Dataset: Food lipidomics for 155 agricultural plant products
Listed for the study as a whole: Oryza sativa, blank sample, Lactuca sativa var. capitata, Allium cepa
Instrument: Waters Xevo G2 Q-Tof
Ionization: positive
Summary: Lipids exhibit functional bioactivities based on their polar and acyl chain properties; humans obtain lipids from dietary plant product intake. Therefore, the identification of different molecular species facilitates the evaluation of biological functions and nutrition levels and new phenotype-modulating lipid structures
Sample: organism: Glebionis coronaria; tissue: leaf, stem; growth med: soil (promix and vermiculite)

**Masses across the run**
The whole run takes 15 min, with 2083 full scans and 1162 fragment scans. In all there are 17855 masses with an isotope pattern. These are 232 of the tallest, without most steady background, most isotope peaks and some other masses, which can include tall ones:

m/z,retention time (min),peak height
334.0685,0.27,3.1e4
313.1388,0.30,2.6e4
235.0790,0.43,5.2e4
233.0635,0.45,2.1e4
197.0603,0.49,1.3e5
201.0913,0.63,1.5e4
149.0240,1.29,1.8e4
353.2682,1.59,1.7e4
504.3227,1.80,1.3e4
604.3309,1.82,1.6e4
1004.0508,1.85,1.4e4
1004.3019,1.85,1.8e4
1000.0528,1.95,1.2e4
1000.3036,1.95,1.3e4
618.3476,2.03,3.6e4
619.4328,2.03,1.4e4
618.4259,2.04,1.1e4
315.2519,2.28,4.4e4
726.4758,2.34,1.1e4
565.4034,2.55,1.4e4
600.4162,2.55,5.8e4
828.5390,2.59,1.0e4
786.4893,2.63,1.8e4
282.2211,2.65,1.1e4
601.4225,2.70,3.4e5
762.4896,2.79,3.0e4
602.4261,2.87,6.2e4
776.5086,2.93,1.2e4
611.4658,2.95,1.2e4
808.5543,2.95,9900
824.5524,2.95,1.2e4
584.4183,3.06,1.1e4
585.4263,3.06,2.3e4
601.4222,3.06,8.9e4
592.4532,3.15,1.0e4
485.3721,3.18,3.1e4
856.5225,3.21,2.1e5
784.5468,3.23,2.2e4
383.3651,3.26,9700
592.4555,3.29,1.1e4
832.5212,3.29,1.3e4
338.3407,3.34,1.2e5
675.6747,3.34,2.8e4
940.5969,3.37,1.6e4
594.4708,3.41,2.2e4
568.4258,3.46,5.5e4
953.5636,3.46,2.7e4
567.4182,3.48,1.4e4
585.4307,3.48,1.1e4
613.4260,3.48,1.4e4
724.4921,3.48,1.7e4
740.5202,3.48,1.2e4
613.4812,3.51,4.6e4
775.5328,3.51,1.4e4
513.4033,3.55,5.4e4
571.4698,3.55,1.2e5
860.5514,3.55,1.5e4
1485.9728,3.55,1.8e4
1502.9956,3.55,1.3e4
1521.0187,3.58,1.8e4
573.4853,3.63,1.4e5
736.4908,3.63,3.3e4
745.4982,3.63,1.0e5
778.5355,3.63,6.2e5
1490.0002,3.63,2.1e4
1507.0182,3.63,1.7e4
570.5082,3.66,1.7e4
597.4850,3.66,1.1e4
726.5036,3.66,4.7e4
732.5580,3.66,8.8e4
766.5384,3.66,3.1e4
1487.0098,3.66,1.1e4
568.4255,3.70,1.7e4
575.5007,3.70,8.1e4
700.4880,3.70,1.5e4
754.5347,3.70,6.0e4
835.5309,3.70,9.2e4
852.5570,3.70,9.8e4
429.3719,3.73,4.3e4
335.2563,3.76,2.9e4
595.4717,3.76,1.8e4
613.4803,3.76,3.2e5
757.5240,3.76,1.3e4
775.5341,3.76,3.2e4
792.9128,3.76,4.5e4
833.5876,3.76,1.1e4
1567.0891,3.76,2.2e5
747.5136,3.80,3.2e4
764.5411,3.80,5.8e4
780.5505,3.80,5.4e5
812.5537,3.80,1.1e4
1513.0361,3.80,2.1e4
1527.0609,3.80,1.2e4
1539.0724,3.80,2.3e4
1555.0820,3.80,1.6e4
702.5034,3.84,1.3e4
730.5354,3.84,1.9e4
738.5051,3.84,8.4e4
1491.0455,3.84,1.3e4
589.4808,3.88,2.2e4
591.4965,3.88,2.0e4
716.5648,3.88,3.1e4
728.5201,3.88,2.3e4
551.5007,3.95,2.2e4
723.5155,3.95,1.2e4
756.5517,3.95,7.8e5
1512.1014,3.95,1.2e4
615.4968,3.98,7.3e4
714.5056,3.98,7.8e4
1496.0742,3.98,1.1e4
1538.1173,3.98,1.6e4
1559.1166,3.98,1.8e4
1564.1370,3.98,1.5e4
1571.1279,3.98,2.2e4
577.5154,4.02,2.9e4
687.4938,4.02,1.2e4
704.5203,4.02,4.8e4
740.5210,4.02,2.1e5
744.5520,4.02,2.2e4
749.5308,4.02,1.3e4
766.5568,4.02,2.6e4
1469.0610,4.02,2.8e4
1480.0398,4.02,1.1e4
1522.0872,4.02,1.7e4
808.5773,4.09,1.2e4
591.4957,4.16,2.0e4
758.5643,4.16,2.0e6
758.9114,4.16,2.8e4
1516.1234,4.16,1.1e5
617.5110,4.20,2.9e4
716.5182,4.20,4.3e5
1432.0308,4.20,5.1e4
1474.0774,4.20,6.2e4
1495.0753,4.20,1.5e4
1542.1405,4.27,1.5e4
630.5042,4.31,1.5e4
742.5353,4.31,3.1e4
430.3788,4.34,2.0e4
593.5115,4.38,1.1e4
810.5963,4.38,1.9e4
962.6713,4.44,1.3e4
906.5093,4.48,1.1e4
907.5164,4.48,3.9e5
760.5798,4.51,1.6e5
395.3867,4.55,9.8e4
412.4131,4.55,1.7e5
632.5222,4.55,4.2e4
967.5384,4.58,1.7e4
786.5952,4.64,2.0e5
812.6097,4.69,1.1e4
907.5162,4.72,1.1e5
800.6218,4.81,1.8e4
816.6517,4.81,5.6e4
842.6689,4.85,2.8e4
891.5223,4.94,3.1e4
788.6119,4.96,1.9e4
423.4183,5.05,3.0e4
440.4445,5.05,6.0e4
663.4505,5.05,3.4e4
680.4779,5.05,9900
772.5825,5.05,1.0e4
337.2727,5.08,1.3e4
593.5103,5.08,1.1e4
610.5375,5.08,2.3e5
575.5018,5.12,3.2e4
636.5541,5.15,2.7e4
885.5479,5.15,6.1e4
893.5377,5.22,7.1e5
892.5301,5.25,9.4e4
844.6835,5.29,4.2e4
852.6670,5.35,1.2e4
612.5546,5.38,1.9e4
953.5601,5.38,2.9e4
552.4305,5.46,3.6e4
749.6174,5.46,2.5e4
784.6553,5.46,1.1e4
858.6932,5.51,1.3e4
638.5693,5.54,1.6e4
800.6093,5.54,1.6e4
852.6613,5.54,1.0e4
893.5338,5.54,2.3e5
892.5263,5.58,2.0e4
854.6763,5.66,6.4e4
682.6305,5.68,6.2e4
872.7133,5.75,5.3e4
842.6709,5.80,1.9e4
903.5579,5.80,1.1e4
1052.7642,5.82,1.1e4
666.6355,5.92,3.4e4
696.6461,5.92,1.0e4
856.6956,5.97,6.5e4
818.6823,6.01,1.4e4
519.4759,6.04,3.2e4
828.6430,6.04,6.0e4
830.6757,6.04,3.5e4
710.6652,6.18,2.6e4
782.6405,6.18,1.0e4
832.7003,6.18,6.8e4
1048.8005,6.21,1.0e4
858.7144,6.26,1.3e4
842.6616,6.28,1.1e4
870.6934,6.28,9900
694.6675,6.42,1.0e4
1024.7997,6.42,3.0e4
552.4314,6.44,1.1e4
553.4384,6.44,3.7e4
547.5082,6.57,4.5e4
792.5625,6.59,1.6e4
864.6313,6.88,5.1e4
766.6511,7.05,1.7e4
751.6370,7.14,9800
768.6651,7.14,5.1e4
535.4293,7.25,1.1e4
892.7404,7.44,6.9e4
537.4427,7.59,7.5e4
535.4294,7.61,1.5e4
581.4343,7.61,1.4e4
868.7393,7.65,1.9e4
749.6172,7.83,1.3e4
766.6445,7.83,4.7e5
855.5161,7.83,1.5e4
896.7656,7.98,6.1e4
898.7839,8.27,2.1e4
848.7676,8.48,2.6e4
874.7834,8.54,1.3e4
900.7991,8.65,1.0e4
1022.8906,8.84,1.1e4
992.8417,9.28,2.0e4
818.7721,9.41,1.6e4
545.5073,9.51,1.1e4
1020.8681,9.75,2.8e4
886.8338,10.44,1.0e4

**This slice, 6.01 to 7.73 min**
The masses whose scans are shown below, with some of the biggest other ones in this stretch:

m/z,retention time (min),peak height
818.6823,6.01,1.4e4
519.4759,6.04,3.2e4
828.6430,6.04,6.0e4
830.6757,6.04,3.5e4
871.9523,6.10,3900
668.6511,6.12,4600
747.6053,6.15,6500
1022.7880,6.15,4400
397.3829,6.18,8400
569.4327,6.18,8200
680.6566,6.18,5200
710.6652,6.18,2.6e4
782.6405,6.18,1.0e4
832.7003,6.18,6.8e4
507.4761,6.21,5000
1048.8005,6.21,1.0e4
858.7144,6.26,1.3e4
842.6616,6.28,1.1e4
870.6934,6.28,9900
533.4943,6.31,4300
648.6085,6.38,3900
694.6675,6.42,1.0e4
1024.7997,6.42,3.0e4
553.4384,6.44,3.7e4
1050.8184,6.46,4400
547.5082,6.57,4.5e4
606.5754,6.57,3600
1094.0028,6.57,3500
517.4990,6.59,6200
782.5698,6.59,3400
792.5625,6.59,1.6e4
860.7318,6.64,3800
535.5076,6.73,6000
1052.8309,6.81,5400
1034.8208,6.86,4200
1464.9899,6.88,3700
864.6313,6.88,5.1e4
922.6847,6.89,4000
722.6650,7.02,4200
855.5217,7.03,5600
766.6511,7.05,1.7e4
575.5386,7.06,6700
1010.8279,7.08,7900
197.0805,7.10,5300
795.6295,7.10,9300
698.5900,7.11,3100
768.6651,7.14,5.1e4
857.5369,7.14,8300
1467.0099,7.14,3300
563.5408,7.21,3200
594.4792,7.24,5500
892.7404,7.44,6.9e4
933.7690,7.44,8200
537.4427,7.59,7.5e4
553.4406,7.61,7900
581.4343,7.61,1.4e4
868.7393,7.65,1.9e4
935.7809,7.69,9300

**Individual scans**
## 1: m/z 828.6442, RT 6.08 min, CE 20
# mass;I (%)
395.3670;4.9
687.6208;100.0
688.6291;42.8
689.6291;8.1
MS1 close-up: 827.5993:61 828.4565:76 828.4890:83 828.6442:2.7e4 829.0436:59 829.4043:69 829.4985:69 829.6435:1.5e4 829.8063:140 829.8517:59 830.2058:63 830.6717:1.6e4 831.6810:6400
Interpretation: [M+H]+ of PE 42:2, C47H90NO8P (rule-based lipid annotation). Sum composition; the individual chains are not resolved.

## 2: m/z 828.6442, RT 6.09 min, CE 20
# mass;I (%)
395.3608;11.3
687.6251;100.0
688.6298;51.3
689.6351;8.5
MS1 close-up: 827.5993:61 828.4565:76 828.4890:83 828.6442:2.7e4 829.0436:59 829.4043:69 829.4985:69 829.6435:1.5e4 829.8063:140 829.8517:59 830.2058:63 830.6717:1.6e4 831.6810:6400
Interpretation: Lipid: PE 42:2 (C47H90NO8P, [M+H]+).

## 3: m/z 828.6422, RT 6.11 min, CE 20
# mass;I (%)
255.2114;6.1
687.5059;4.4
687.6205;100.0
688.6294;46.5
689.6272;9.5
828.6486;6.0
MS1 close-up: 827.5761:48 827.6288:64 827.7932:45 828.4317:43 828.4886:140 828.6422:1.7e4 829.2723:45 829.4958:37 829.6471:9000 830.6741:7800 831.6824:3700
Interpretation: [M+H]+ of PE 42:2, C47H90NO8P (rule-based lipid annotation).

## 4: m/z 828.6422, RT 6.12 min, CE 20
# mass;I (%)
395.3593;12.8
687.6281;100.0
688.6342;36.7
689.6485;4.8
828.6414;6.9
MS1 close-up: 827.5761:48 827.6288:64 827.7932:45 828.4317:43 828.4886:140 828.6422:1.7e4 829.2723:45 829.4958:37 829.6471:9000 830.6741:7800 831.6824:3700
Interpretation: Level 3: PE 42:2 | C47H90NO8P | [M+H]+.

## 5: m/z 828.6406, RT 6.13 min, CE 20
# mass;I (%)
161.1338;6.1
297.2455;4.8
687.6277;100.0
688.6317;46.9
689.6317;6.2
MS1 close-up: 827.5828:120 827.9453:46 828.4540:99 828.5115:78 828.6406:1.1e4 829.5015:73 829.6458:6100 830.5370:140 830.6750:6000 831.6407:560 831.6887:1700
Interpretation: Likely formula C47H90NO8P ([M+H]+, ion C47H91NO8P+). (p = 0.97) Likely class: Glycerophospholipids.

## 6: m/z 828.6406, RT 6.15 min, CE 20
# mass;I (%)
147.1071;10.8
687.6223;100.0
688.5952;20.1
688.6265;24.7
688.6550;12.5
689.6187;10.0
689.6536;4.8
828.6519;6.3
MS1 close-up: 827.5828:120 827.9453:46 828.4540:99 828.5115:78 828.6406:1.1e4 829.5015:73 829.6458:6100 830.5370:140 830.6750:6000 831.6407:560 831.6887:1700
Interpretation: Likely formula C47H90NO8P ([M+H]+, ion C47H91NO8P+). (p = 0.94) Likely class: Glycerophospholipids.

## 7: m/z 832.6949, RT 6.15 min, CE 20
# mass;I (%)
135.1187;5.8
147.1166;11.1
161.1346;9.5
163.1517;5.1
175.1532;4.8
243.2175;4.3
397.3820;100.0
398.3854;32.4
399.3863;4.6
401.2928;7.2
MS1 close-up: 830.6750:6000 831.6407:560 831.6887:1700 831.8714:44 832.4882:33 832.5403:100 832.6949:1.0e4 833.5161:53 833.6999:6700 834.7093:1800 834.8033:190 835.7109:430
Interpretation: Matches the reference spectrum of Sitoindoside I. Formula C51H90O7, ion [M+NH4]+, structure CCCCCCCCCCCCCCCC(=O)OCC1OC(OC2CCC3(C)C(=CCC4C3CCC3(C)C(C(C)CCC(CC)C(C)C)CCC43)C2)C(O)C(O)C1O. The spectrum does not place double bonds or branches. (Lipids and lipid-like molecules > Steroids and steroid derivatives)

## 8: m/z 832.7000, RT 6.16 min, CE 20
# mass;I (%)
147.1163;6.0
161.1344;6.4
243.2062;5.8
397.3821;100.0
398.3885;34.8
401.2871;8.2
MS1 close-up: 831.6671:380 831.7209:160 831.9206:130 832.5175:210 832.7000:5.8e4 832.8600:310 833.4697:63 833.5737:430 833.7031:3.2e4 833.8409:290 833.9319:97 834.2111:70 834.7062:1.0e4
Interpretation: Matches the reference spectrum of Sitoindoside I. Formula C51H90O7, ion [M+NH4]+, structure CCCCCCCCCCCCCCCC(=O)OCC1OC(OC2CCC3(C)C(=CCC4C3CCC3(C)C(C(C)CCC(CC)C(C)C)CCC43)C2)C(O)C(O)C1O. Chain isomers are possible. Class: Lipids and lipid-like molecules / Steroids and steroid derivatives.

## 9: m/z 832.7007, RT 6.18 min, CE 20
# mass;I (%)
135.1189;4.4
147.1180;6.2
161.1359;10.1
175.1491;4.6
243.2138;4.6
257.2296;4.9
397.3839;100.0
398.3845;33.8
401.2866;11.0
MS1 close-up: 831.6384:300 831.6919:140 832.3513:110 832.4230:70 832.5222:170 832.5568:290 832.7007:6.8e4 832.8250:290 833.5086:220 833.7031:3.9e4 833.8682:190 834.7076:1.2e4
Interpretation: Putatively Sitoindoside I (C51H90O7, [M+NH4]+): CCCCCCCCCCCCCCCC(=O)OCC1OC(OC2CCC3(C)C(=CCC4C3CCC3(C)C(C(C)CCC(CC)C(C)C)CCC43)C2)C(O)C(O)C1O Branching and double-bond position are not determined by this spectrum. (Lipids and lipid-like molecules > Steroids and steroid derivatives)

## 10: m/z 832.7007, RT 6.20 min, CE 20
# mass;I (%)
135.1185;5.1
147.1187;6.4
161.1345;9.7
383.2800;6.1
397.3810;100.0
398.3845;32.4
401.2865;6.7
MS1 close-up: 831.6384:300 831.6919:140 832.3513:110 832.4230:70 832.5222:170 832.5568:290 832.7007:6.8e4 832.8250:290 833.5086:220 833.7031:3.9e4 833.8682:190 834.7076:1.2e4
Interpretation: Level 2: Sitoindoside I | C51H90O7 | [M+NH4]+ | CCCCCCCCCCCCCCCC(=O)OCC1OC(OC2CCC3(C)C(=CCC4C3CCC3(C)C(C(C)CCC(CC)C(C)C)CCC43)C2)C(O)C(O)C1O The spectrum does not place double bonds or branches. Compound class: Lipids and lipid-like molecules > Steroids and steroid derivatives.

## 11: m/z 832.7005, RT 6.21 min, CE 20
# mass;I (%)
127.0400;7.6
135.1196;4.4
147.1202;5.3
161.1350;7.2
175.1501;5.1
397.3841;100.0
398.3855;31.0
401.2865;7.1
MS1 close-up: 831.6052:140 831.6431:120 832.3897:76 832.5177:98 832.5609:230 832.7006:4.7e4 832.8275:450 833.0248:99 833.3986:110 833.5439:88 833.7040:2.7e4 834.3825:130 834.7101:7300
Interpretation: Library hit: Sitoindoside I; C51H90O7; [M+NH4]+; CCCCCCCCCCCCCCCC(=O)OCC1OC(OC2CCC3(C)C(=CCC4C3CCC3(C)C(C(C)CCC(CC)C(C)C)CCC43)C2)C(O)C(O)C1O. Branching and double-bond position are not determined by this spectrum. Class: Lipids and lipid-like molecules > Steroids and steroid derivatives.

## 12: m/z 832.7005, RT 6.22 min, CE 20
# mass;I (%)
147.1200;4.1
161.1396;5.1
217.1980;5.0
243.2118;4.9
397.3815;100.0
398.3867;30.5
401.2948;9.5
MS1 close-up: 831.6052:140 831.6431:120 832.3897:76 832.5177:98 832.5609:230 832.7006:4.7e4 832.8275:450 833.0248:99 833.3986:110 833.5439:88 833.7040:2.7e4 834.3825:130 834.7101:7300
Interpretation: Level 3: C51H90O7 | [M+NH4]+ | Sitoindoside I or isomer | CCCCCCCCCCCCCCCC(=O)OCC1OC(OC2CCC3(C)C(=CCC4C3CCC3(C)C(C(C)CCC(CC)C(C)C)CCC43)C2)C(O)C(O)C1O Chain, branch and double-bond positions are not determined. Class: Steroids and steroid derivatives.

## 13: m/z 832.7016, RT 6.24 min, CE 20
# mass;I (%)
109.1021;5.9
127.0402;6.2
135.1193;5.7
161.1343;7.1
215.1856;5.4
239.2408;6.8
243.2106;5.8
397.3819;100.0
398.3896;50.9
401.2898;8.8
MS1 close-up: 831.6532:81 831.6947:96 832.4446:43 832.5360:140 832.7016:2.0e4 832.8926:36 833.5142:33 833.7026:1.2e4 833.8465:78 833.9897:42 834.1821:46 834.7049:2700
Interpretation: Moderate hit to Sitoindoside I, CCCCCCCCCCCCCCCC(=O)OCC1OC(OC2CCC3(C)C(=CCC4C3CCC3(C)C(C(C)CCC(CC)C(C)C)CCC43)C2)C(O)C(O)C1O; C51H90O7 as [M+NH4]+. The formula is firmer than the structure. Chain, branch and double-bond positions are not determined. Belongs to Steroids and steroid derivatives.

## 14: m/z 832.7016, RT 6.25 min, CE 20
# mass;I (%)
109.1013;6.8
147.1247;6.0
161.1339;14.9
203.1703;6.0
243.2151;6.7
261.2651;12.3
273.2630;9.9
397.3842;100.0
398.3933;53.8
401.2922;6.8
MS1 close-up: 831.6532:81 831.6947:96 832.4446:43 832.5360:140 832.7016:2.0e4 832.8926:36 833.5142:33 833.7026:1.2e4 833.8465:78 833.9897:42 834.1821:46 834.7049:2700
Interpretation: Level 3: C51H90O7 | [M+NH4]+ | Sitoindoside I or isomer | CCCCCCCCCCCCCCCC(=O)OCC1OC(OC2CCC3(C)C(=CCC4C3CCC3(C)C(C(C)CCC(CC)C(C)C)CCC43)C2)C(O)C(O)C1O The spectrum does not place double bonds or branches. Compound class: Lipids and lipid-like molecules / Steroids and steroid derivatives.

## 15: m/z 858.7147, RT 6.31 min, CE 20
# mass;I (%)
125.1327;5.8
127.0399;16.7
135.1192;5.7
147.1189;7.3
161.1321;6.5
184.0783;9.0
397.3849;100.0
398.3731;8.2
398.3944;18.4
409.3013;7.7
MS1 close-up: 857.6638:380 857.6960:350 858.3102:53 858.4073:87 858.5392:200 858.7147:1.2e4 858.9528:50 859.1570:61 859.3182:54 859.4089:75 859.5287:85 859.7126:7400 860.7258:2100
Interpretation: Likely formula C53H92O7 ([M+NH4]+, ion C53H96NO7+). (p = 0.95) Likely class: Steroids and steroid derivatives.

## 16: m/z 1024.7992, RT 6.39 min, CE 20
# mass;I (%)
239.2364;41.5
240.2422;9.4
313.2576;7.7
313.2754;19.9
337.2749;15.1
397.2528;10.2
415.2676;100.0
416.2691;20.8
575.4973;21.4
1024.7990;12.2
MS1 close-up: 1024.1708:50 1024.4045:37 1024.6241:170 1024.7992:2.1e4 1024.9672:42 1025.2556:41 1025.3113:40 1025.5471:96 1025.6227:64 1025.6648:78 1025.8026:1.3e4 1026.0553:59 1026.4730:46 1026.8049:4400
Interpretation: Likely formula C59H106O12 ([M+NH4]+, ion C59H110NO12+). (p = 0.95). Likely class: Organooxygen compounds.
Possible structures for C59H106O12 [M+NH4]+ (probability):
- CCCCCC=CCC=CCCCCCCCC(=O)OCC(COC1OC(C(=O)O)C(O)C(O)C1OC(=O)CCCCCCCCCCCCCCC)OC(=O)CCCCCCCCCCCCCCC (50%)
- CCCCCC=CCC=CCCCCCCCC(=O)OC(COC(=O)CCCCCCCCCCCCCCC)COC1OC(C(=O)O)C(O)C(O)C1OC(=O)CCCCCCCCCCCCCCC (in silico) (3%)
- something else (47%)

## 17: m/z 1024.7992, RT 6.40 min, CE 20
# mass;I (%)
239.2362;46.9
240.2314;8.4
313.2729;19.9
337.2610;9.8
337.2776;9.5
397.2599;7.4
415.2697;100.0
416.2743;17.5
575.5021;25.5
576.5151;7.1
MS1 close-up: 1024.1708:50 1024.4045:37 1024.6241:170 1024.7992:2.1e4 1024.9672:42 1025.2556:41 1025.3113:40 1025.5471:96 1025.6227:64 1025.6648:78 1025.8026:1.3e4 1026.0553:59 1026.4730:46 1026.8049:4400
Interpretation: Likely formula C59H106O12 ([M+NH4]+, ion C59H110NO12+). (p = 0.93). Likely class: Organooxygen compounds.
Possible structures for C59H106O12 [M+NH4]+ (probability):
- CCCCCC=CCC=CCCCCCCCC(=O)OCC(COC1OC(C(=O)O)C(O)C(O)C1OC(=O)CCCCCCCCCCCCCCC)OC(=O)CCCCCCCCCCCCCCC (50%)
- CCCCCC=CCC=CCCCCCCCC(=O)OC(COC(=O)CCCCCCCCCCCCCCC)COC1OC(C(=O)O)C(O)C(O)C1OC(=O)CCCCCCCCCCCCCCC (in silico) (3%)
- something else (47%)

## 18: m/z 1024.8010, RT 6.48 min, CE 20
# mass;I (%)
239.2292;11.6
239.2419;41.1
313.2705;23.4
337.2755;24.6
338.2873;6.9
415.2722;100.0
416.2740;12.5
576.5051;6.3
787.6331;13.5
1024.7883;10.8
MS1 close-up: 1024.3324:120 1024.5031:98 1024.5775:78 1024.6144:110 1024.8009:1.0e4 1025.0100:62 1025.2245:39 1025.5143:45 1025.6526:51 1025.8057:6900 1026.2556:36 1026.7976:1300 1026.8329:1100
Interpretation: Ion formula C59H110NO12+; adduct and structure open. (p = 0.96)

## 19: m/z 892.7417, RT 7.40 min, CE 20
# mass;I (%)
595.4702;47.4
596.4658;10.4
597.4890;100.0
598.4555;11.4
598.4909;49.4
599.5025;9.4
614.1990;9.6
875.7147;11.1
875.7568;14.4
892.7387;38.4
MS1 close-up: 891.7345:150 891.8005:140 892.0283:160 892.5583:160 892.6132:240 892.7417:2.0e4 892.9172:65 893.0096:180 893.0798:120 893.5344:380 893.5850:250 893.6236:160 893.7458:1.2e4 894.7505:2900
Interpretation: triacylglycerol; TG 54:8; C57H94O6; [M+NH4]+.

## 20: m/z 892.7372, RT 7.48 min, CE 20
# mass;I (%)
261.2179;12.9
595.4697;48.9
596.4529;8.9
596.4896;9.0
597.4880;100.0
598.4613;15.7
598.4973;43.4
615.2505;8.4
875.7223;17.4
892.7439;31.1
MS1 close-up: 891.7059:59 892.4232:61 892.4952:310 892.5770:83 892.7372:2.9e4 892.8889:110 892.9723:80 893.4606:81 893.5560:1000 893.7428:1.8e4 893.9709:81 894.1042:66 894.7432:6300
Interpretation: Lipid: TG 54:8 (C57H94O6, [M+NH4]+).

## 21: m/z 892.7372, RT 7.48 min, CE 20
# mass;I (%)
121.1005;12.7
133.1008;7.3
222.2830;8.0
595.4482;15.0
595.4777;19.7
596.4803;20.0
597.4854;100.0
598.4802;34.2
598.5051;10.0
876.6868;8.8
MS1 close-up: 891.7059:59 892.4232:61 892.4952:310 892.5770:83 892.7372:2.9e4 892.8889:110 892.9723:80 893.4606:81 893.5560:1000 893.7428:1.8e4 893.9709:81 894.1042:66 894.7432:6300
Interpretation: Ion formula C57H98NO6+; adduct and structure open. (p = 0.93) Likely class: Glycerolipids.

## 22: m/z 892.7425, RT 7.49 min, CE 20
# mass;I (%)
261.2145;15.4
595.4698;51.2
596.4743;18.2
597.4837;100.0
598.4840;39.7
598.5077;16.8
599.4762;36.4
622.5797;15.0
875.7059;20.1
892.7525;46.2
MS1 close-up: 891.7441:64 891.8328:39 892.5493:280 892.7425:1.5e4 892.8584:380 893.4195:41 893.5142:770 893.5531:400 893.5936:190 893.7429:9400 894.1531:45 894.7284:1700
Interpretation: Ion formula C57H98NO6+; adduct and structure open. (p = 0.95) Likely class: Glycerolipids.

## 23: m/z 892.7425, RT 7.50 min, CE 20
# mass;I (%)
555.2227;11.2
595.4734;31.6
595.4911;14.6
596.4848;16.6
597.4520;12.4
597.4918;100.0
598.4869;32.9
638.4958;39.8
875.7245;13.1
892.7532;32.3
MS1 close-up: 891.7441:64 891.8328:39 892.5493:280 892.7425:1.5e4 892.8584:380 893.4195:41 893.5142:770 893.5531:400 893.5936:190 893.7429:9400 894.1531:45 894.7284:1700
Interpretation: Ion formula C57H98NO6+; adduct and structure open. (p = 0.97) Likely class: Glycerolipids.

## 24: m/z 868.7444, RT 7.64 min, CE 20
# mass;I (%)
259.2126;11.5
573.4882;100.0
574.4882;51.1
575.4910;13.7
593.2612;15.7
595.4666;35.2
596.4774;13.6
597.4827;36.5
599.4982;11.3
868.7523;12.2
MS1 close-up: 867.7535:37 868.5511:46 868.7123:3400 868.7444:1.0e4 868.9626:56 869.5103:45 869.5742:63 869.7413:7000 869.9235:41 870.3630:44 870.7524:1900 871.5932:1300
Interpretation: Ion formula C55H98NO6+; adduct and structure open. (p = 0.91) Likely class: Glycerolipids.

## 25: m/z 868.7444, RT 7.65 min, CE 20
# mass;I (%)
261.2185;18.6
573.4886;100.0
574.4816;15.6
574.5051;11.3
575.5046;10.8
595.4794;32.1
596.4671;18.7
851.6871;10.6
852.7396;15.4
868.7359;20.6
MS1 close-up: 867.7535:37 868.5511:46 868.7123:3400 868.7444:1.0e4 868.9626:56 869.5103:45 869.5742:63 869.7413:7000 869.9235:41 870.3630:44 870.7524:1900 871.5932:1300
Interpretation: Ion formula C55H98NO6+; adduct and structure open. (p = 0.90) Likely class: Glycerolipids.

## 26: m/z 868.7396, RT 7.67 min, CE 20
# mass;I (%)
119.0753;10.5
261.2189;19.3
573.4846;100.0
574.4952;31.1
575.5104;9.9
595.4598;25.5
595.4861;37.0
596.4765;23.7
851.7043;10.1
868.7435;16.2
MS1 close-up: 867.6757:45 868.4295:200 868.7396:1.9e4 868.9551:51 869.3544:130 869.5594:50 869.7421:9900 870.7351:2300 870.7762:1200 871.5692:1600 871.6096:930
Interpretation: Ion formula C55H98NO6+; adduct and structure open. (p = 0.97) Likely class: Glycerolipids.

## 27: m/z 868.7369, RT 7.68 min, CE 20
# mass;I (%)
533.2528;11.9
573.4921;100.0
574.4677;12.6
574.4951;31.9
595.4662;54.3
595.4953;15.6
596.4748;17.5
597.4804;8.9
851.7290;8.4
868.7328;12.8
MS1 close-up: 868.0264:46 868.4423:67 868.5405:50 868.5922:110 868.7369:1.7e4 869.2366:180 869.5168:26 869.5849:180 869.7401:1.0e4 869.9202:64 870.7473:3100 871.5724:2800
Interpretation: triacylglycerol; TG 52:6; C55H94O6; [M+NH4]+.

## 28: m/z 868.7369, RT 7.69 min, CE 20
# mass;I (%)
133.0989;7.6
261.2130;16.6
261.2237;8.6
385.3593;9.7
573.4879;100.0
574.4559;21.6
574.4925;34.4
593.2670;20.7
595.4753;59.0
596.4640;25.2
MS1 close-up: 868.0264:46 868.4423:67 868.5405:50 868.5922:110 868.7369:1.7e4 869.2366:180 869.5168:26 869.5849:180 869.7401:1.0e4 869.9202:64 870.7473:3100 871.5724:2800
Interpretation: Ion formula C55H98NO6+; adduct and structure open. (p = 0.98) Likely class: Glycerolipids.

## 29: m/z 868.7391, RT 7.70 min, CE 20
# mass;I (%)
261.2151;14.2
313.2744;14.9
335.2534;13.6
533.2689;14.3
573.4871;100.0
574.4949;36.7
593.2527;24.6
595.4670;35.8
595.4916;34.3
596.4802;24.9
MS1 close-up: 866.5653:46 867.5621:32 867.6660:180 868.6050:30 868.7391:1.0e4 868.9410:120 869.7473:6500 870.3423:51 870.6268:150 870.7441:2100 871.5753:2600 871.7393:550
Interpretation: Level 3: TG 52:6 | C55H94O6 | [M+NH4]+.

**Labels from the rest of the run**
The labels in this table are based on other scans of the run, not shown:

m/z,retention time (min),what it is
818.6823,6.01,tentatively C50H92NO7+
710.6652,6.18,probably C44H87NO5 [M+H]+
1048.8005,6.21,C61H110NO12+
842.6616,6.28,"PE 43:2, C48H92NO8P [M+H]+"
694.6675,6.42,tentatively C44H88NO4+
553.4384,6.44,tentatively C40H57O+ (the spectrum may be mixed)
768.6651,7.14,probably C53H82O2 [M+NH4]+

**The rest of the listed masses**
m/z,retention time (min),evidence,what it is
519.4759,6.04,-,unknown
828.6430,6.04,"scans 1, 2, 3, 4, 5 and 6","PE 42:2, C47H90NO8P [M+H]+"
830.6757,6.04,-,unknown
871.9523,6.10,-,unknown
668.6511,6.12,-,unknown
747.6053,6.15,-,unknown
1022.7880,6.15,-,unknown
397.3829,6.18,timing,probably an in-source fragment of the molecule that gives 832.7003 (putatively Sitoindoside I or an isomer)
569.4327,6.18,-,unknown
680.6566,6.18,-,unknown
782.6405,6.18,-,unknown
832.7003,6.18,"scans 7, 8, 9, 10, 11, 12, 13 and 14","putatively Sitoindoside I or an isomer, C51H90O7 [M+NH4]+"
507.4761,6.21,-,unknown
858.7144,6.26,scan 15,probably C53H92O7 [M+NH4]+
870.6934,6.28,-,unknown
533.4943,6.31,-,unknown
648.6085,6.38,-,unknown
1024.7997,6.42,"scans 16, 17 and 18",probably C59H106O12 [M+NH4]+
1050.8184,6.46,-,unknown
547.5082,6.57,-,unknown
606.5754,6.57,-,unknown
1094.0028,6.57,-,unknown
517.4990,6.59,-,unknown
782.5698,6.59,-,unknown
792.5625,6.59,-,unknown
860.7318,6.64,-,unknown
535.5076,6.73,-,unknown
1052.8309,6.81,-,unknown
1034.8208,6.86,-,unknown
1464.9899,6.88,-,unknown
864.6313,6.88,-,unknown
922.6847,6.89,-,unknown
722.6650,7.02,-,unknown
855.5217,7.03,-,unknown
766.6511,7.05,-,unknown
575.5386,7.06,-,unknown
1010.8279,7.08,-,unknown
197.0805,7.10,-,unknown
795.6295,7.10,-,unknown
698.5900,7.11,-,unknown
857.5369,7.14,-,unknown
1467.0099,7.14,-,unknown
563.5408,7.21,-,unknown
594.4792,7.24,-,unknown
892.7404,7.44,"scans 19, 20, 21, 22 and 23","TG 54:8, C57H94O6 [M+NH4]+"
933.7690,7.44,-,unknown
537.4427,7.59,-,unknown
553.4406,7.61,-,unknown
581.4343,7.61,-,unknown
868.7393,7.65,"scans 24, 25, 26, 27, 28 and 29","TG 52:6, C55H94O6 [M+NH4]+"
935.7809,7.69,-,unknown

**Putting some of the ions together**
- At 6.18 min, 2 masses probably come from one molecule, putatively Sitoindoside I or an isomer (C51H90O7): 832.7003 [M+NH4]+ and 397.3829 fragment.